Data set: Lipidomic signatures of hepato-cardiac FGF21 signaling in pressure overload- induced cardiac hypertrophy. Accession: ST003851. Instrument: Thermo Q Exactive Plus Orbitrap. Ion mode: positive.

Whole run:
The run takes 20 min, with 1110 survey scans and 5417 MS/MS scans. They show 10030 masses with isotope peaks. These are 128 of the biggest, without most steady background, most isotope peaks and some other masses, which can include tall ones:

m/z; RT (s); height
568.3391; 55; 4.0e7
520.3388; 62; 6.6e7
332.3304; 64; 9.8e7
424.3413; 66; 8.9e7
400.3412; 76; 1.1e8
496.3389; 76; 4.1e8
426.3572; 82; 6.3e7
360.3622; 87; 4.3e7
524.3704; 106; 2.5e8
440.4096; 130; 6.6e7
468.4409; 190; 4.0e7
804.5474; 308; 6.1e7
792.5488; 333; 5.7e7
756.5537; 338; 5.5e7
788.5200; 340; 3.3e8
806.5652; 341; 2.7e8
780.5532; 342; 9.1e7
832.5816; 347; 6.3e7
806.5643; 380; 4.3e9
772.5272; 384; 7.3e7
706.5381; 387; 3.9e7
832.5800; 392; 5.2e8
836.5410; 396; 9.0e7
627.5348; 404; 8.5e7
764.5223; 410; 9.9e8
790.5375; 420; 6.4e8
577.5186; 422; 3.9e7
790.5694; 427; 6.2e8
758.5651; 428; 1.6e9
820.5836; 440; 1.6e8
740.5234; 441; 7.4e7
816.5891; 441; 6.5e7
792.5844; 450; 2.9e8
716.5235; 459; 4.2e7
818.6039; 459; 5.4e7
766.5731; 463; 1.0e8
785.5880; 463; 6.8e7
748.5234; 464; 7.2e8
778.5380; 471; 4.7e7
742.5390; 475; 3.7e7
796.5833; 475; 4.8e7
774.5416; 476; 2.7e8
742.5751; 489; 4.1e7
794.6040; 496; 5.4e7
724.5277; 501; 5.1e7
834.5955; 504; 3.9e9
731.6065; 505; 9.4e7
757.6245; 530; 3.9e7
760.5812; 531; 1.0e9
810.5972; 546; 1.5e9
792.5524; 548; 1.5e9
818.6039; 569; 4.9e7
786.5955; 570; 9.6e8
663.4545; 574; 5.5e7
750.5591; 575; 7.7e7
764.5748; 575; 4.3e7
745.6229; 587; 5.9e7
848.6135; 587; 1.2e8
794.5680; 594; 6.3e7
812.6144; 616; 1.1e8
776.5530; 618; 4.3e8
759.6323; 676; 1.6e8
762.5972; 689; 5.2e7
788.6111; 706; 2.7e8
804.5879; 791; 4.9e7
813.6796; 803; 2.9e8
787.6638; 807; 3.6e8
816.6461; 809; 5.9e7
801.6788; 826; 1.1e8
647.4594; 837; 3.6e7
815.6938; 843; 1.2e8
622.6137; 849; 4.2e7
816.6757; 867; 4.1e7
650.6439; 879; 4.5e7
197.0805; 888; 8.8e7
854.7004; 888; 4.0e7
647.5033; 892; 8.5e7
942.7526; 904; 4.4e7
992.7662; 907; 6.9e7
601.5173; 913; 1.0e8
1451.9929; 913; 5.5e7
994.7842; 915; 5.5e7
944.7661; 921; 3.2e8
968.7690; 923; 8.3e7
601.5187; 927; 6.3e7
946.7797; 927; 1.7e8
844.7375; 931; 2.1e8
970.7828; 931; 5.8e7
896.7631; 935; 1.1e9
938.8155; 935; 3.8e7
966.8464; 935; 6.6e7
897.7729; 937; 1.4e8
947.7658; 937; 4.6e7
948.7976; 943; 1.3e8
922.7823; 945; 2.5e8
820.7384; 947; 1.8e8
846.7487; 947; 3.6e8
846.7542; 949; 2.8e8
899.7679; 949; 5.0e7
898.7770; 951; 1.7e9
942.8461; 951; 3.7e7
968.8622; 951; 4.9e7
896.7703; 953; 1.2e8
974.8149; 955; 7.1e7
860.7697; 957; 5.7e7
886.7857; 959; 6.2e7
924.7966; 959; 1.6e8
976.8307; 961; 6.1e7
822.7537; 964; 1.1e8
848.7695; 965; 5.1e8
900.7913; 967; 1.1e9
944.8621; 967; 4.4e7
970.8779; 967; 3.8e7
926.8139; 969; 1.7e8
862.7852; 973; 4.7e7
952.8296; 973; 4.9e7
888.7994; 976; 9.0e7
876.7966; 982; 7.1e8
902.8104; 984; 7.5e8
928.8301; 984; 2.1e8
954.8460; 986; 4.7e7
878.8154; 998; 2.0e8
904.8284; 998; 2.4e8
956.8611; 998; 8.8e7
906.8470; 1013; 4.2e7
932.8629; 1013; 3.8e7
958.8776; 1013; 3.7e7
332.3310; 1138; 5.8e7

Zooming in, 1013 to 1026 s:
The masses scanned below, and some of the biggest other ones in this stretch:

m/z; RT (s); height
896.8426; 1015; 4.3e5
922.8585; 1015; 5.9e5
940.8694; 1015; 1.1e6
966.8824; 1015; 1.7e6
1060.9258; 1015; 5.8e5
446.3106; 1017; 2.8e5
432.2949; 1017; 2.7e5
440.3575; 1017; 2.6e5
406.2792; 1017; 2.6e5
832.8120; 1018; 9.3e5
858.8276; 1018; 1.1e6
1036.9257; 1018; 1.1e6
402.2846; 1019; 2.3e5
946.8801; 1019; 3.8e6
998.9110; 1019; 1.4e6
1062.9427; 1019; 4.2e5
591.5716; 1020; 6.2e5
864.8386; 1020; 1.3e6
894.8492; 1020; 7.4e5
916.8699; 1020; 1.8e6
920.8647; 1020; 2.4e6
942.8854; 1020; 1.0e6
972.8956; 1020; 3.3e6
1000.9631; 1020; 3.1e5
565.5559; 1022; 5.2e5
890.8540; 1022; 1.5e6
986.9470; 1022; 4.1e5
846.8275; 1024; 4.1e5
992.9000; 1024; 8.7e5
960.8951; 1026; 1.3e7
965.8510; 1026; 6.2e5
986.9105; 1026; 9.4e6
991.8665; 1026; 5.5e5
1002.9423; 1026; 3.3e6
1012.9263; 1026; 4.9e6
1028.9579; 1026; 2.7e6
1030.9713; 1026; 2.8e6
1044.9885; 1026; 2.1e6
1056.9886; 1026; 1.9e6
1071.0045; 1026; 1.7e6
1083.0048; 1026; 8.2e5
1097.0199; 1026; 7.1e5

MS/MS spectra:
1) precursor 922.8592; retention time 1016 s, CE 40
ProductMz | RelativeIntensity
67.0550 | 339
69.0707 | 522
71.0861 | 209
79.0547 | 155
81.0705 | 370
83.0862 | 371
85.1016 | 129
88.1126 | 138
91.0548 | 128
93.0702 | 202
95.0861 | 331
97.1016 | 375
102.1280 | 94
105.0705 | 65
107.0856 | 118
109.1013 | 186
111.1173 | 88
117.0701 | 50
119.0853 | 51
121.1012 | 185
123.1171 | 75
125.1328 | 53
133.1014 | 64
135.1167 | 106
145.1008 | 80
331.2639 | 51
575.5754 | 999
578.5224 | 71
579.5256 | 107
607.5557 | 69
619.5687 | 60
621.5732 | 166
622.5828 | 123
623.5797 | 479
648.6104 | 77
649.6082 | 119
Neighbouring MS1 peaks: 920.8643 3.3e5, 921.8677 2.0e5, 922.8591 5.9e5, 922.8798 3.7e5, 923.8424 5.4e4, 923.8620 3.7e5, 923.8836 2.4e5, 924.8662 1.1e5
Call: Ion formula probably C58H114NO6+.

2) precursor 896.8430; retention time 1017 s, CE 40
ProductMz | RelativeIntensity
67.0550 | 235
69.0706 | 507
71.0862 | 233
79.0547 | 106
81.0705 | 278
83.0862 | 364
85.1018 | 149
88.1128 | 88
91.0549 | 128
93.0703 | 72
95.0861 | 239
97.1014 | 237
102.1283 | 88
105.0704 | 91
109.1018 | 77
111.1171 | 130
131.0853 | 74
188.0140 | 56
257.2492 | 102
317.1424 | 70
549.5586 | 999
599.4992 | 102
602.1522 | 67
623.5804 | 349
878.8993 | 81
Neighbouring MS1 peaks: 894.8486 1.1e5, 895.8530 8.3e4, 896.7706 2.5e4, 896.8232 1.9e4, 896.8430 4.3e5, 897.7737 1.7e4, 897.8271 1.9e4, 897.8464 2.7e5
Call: By mass alone: 131.0853 C10H11+, 111.1171 C8H15+, 109.1018 C8H13+, 105.0704 C8H9+, 102.1283 C6H16N+, 97.1014 C7H13+, 95.0861 C7H11+, 93.0703 C7H9+, 91.0549 C7H7+, 88.1128 C5H14N+, 85.1018 C6H13+, 83.0862 C6H11+, 81.0705 C6H9+, 79.0547 C6H7+, 71.0862 C5H11+, 69.0706 C5H9+, 67.0550 C5H7+.

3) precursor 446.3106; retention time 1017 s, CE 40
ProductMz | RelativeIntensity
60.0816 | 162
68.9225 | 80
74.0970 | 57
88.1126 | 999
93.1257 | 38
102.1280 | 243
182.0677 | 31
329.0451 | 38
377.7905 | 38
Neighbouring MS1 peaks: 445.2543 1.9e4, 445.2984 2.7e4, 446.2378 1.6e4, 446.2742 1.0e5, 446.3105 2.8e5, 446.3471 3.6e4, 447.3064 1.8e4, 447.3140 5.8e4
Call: Tentative formulas, best first: C23H44NO7+ 0.67. If C23H44NO7+: fragment formulas: 102.1280 C6H16N+, 88.1126 C5H14N+, 74.0970 C4H12N+, 60.0816 C3H10N+.

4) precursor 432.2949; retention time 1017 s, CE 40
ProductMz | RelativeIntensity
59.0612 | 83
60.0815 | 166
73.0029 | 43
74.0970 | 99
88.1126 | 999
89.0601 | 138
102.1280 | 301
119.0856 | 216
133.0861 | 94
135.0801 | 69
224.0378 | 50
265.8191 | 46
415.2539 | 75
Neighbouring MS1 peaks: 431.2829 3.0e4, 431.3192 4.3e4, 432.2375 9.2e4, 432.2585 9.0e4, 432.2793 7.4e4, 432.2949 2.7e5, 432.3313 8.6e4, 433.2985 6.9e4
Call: By mass alone: 119.0856 C9H11+, 102.1280 C6H16N+, 89.0601 C4H9O2+, 88.1126 C5H14N+, 74.0970 C4H12N+, 60.0815 C3H10N+, 59.0612 C2H7N2+. The spectrum may be mixed.

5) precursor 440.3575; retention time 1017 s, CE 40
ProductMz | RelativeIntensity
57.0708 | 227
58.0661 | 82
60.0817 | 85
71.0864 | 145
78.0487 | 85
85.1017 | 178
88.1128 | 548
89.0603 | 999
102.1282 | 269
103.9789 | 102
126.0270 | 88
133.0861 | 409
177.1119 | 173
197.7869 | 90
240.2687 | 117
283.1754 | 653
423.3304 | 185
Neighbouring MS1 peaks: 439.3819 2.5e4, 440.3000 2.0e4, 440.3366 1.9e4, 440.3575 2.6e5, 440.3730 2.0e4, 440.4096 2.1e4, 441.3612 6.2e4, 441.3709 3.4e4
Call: Ion formula probably C22H50NO7+. Likely class: Organooxygen compounds.
Peaks:
- 57.0708 = C4H9+
- 71.0864 = C5H11+
- 85.1017 = C6H13+
- 89.0603 = C4H9O2+
- 133.0861 = C6H13O3+
- 177.1119 = C8H17O4+
- 240.2687 = C16H34N+
- 283.1754 = C12H27O7+
- 423.3304 = C22H47O7+ (loss of NH3)

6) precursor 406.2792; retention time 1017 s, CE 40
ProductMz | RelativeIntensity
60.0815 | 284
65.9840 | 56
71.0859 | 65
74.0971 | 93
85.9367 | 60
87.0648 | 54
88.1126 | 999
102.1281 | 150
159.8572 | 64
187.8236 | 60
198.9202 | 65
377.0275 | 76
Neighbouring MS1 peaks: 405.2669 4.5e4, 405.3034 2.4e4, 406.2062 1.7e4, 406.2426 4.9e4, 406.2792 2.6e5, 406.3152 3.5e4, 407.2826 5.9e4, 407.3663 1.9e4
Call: By mass alone: 102.1281 C6H16N+, 88.1126 C5H14N+, 74.0971 C4H12N+, 71.0859 C5H11+, 60.0815 C3H10N+. Tentative formulas, best first: C20H40NO7+ 0.69.

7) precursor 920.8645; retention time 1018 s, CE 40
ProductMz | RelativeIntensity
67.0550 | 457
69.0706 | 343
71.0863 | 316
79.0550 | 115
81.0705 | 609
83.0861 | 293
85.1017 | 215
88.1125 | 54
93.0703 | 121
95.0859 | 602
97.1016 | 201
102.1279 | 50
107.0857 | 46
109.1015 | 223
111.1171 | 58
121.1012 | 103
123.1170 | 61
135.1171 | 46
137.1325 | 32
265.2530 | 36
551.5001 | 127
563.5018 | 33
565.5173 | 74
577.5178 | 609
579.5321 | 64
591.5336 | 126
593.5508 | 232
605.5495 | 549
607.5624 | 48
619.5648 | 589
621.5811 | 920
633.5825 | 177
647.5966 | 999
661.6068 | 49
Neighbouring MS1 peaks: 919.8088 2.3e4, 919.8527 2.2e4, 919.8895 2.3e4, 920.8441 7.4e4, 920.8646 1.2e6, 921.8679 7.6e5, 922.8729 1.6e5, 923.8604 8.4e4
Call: [M+NH4]+ of TG 55:1, C58H110O6 (rule-based lipid annotation).
Peaks:
- 67.0550 = C5H7+
- 69.0706 = C5H9+
- 71.0863 = C5H11+
- 79.0550 = C6H7+
- 81.0705 = C6H9+
- 83.0861 = C6H11+
- 85.1017 = C6H13+
- 88.1125 = C5H14N+
- 93.0703 = C7H9+
- 95.0859 = C7H11+
- 97.1016 = C7H13+
- 102.1279 = C6H16N+
- 107.0857 = C8H11+
- 109.1015 = C8H13+
- 111.1171 = C8H15+
- 121.1012 = C9H13+
- 123.1170 = C9H15+
- 135.1171 = C10H15+
- 565.5173 = C36H69O4+
- 577.5178 = C37H69O4+
- 591.5336 = C38H71O4+
- 593.5508 = C38H73O4+
- 605.5495 = C39H73O4+
- 619.5648 = C40H75O4+
- 621.5811 = C40H77O4+
- 633.5825 = C41H77O4+
- 647.5966 = C42H79O4+

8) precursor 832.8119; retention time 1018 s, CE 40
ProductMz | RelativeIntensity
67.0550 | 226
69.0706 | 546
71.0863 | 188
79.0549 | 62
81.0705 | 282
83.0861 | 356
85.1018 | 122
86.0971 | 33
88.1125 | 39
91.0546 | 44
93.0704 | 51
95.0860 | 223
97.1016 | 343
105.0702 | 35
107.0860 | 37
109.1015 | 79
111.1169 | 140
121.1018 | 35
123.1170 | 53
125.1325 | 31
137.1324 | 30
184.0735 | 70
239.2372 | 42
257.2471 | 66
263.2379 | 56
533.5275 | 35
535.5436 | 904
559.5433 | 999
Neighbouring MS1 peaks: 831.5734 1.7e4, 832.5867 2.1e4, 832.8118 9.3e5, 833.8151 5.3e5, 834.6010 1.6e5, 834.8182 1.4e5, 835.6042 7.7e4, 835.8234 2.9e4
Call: By mass alone: 123.1170 C9H15+, 111.1169 C8H15+, 109.1015 C8H13+, 97.1016 C7H13+, 95.0860 C7H11+, 93.0704 C7H9+, 85.1018 C6H13+, 83.0861 C6H11+, 81.0705 C6H9+, 79.0549 C6H7+, 71.0863 C5H11+, 69.0706 C5H9+, 67.0550 C5H7+.

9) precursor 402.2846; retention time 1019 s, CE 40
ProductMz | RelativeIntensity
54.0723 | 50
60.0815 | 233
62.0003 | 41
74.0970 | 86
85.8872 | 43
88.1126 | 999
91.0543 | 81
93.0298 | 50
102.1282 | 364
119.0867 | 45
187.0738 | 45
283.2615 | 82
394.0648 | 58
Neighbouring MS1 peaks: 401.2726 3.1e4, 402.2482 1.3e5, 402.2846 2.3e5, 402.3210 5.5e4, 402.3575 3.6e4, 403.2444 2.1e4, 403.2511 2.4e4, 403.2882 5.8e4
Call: Ion formula probably C21H40NO6+. The spectrum may be mixed.
Peaks:
- 60.0815 = C3H10N+
- 74.0970 = C4H12N+
- 88.1126 = C5H14N+
- 91.0543 = C7H7+
- 102.1282 = C6H16N+
- 119.0867 = C9H11+

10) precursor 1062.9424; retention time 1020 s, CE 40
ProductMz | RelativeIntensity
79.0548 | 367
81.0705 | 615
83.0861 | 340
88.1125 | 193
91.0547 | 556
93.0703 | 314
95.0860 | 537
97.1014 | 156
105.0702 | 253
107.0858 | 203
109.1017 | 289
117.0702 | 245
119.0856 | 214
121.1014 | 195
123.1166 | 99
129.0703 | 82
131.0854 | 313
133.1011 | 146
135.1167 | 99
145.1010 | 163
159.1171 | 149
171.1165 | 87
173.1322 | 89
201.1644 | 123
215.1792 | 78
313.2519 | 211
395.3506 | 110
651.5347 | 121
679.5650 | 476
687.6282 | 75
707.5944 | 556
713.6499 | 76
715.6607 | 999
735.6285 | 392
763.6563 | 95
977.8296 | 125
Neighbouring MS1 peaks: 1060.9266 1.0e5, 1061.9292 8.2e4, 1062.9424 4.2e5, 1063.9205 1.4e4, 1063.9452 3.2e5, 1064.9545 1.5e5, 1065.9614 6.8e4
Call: Likely formula C69H120O6 ([M+NH4]+, ion C69H124NO6+).
Peaks:
- 79.0548 = C6H7+
- 81.0705 = C6H9+
- 83.0861 = C6H11+
- 91.0547 = C7H7+
- 93.0703 = C7H9+
- 95.0860 = C7H11+
- 97.1014 = C7H13+
- 105.0702 = C8H9+
- 107.0858 = C8H11+
- 109.1017 = C8H13+
- 117.0702 = C9H9+
- 119.0856 = C9H11+
- 121.1014 = C9H13+
- 123.1166 = C9H15+
- 129.0703 = C10H9+
- 131.0854 = C10H11+
- 133.1011 = C10H13+
- 135.1167 = C10H15+
- 145.1010 = C11H13+
- 159.1171 = C12H15+
- 171.1165 = C13H15+
- 173.1322 = C13H17+
- 201.1644 = C15H21+
- 215.1792 = C16H23+
- 313.2519 = C22H33O+
- 651.5347 = C43H71O4+
- 679.5650 = C45H75O4+
- 687.6282 = C45H83O4+
- 715.6607 = C47H87O4+
- 735.6285 = C49H83O4+

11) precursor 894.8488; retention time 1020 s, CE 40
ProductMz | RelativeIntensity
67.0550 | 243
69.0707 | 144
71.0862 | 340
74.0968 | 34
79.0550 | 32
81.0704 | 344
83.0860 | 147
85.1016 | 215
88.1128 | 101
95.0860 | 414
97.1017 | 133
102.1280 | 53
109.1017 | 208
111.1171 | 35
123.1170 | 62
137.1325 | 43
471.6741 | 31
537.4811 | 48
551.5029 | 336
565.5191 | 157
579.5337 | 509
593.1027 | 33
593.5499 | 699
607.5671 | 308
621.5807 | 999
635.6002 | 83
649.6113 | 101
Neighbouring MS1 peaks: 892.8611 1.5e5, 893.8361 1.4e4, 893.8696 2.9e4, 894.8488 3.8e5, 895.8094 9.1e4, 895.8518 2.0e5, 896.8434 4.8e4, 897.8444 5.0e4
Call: The ion is C56H112NO6+.
Peaks:
- 67.0550 = C5H7+
- 69.0707 = C5H9+
- 71.0862 = C5H11+
- 81.0704 = C6H9+
- 83.0860 = C6H11+
- 85.1016 = C6H13+
- 95.0860 = C7H11+
- 97.1017 = C7H13+
- 109.1017 = C8H13+
- 123.1170 = C9H15+
- 137.1325 = C10H17+
- 551.5029 = C35H67O4+
- 565.5191 = C36H69O4+
- 579.5337 = C37H71O4+
- 593.5499 = C38H73O4+
- 607.5671 = C39H75O4+
- 621.5807 = C40H77O4+
- 635.6002 = C41H79O4+
- 649.6113 = C42H81O4+

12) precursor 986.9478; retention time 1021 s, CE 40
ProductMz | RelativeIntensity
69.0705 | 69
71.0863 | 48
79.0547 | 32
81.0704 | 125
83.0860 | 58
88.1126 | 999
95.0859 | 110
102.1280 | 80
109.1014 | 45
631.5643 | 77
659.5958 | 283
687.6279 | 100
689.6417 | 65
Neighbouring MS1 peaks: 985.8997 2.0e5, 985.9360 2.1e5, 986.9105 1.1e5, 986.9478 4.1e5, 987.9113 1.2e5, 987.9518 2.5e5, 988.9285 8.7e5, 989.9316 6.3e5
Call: By mass alone: 102.1280 C6H16N+, 95.0859 C7H11+, 88.1126 C5H14N+, 83.0860 C6H11+, 81.0704 C6H9+, 69.0705 C5H9+.

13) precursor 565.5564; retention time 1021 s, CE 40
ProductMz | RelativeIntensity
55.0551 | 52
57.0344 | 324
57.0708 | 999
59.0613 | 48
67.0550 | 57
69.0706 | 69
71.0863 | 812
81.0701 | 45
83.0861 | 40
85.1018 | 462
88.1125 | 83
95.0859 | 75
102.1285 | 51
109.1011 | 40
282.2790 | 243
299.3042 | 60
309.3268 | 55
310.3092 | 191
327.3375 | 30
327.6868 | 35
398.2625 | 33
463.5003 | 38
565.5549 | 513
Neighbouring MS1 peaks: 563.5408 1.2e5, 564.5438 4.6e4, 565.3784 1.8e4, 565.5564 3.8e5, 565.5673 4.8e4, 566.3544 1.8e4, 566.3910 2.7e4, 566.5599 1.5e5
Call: Tentative formulas, best first: C37H73O3+ 0.71. Top candidate: [M+H]+ of C37H72O3. If C37H73O3+: assigned product ions: 95.0859 C7H11+, 85.1018 C6H13+, 81.0701 C6H9+, 71.0863 C5H11+, 69.0706 C5H9+, 67.0550 C5H7+, 57.0708 C4H9+, 57.0344 C3H5O+, 55.0551 C4H7+.

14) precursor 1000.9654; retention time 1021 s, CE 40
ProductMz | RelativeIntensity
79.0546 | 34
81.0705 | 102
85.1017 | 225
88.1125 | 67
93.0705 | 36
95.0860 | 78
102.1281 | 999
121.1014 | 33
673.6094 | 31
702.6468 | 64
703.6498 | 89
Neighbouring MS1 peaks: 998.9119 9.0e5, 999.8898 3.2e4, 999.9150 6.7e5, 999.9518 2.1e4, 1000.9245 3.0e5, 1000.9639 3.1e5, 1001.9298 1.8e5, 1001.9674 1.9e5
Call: By mass alone: 102.1281 C6H16N+, 95.0860 C7H11+, 88.1125 C5H14N+, 85.1017 C6H13+, 81.0705 C6H9+.

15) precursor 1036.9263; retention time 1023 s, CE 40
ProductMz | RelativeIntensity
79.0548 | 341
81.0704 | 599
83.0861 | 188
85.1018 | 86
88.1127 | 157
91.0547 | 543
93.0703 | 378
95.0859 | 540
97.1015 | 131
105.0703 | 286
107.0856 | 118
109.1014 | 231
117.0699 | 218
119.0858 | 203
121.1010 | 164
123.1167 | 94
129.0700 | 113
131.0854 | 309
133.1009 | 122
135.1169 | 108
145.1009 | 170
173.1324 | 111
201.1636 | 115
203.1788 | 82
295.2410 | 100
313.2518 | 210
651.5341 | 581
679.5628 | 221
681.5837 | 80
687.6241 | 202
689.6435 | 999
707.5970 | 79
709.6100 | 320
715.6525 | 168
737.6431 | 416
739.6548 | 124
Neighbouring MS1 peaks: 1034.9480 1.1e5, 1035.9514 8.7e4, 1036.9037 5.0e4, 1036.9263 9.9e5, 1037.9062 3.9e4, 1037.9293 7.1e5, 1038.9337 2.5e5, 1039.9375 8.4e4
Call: The ion is C67H122NO6+. Likely class: Glycerolipids.
Peaks:
- 79.0548 = C6H7+
- 81.0704 = C6H9+
- 83.0861 = C6H11+
- 85.1018 = C6H13+
- 91.0547 = C7H7+
- 93.0703 = C7H9+
- 95.0859 = C7H11+
- 97.1015 = C7H13+
- 105.0703 = C8H9+
- 107.0856 = C8H11+
- 109.1014 = C8H13+
- 117.0699 = C9H9+
- 119.0858 = C9H11+
- 121.1010 = C9H13+
- 123.1167 = C9H15+
- 129.0700 = C10H9+
- 131.0854 = C10H11+
- 133.1009 = C10H13+
- 135.1169 = C10H15+
- 145.1009 = C11H13+
- 173.1324 = C13H17+
- 201.1636 = C15H21+
- 203.1788 = C15H23+
- 313.2518 = C22H33O+
- 651.5341 = C43H71O4+
- 681.5837 = C45H77O4+
- 689.6435 = C45H85O4+
- 707.5970 = C47H79O4+
- 715.6525 = C46H85NO4+•
- 737.6431 = C49H85O4+

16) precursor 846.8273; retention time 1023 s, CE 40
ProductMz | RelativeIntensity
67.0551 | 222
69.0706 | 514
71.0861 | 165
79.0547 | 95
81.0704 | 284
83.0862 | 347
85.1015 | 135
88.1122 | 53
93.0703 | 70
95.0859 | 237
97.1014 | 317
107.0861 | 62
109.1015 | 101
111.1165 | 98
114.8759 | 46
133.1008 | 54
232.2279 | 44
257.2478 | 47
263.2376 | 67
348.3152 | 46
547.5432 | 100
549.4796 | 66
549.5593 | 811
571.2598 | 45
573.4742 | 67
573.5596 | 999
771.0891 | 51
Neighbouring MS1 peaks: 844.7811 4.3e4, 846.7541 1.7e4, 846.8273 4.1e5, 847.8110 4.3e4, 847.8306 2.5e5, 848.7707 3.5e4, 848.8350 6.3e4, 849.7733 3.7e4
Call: Ion formula probably C55H108NO4+. Another ion of the same compound would help confirm this.
Peaks:
- 67.0551 = C5H7+
- 69.0706 = C5H9+
- 71.0861 = C5H11+
- 79.0547 = C6H7+
- 81.0704 = C6H9+
- 83.0862 = C6H11+
- 85.1015 = C6H13+
- 88.1122 = C5H14N+
- 93.0703 = C7H9+
- 95.0859 = C7H11+
- 97.1014 = C7H13+
- 107.0861 = C8H11+
- 109.1015 = C8H13+
- 111.1165 = C8H15+
- 133.1008 = C10H13+
- 232.2279 = C13H30NO2+
- 257.2478 = C16H33O2+
- 263.2376 = C18H31O+
- 547.5432 = C37H71O2+
- 549.5593 = C37H73O2+
- 573.5596 = C39H73O2+

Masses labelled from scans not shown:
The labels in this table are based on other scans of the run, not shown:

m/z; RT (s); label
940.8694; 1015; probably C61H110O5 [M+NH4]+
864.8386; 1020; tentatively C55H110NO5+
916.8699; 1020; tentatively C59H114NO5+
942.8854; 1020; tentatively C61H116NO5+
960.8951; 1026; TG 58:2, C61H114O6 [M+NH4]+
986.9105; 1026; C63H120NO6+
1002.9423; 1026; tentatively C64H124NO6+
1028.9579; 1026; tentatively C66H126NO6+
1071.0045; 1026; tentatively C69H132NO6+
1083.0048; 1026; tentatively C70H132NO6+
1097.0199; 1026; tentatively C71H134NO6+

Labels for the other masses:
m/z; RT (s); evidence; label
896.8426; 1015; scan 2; unknown
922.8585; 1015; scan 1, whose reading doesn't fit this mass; unknown
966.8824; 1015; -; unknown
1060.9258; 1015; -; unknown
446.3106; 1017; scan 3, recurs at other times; unknown (perhaps background, or a peak's tail)
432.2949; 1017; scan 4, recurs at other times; unknown (perhaps background, or a peak's tail)
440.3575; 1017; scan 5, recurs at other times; tentatively C22H50NO7+ (perhaps background, or a peak's tail)
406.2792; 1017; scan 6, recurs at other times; unknown (perhaps background, or a peak's tail)
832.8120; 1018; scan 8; unknown
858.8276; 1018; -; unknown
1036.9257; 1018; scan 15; C67H122NO6+
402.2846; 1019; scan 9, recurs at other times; tentatively C21H40NO6+ (the spectrum may be mixed) (perhaps background, or a peak's tail)
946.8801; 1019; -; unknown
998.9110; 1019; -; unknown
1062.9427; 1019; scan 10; probably C69H120O6 [M+NH4]+
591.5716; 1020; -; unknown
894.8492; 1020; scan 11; C56H112NO6+
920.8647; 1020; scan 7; TG 55:1, C58H110O6 [M+NH4]+
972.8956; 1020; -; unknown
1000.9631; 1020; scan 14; unknown
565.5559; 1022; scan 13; unknown
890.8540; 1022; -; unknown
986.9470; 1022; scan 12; unknown
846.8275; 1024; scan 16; tentatively C55H108NO4+
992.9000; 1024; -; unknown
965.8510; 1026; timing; probably [M+Na]+ of the molecule that gives 960.8951 (TG 58:2)
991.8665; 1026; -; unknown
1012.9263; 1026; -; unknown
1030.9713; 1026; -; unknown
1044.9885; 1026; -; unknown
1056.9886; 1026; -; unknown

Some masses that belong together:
- At 1026 s, 2 masses probably come from one molecule, TG 58:2 (C61H114O6): 960.8951 [M+NH4]+ and 965.8510 [M+Na]+.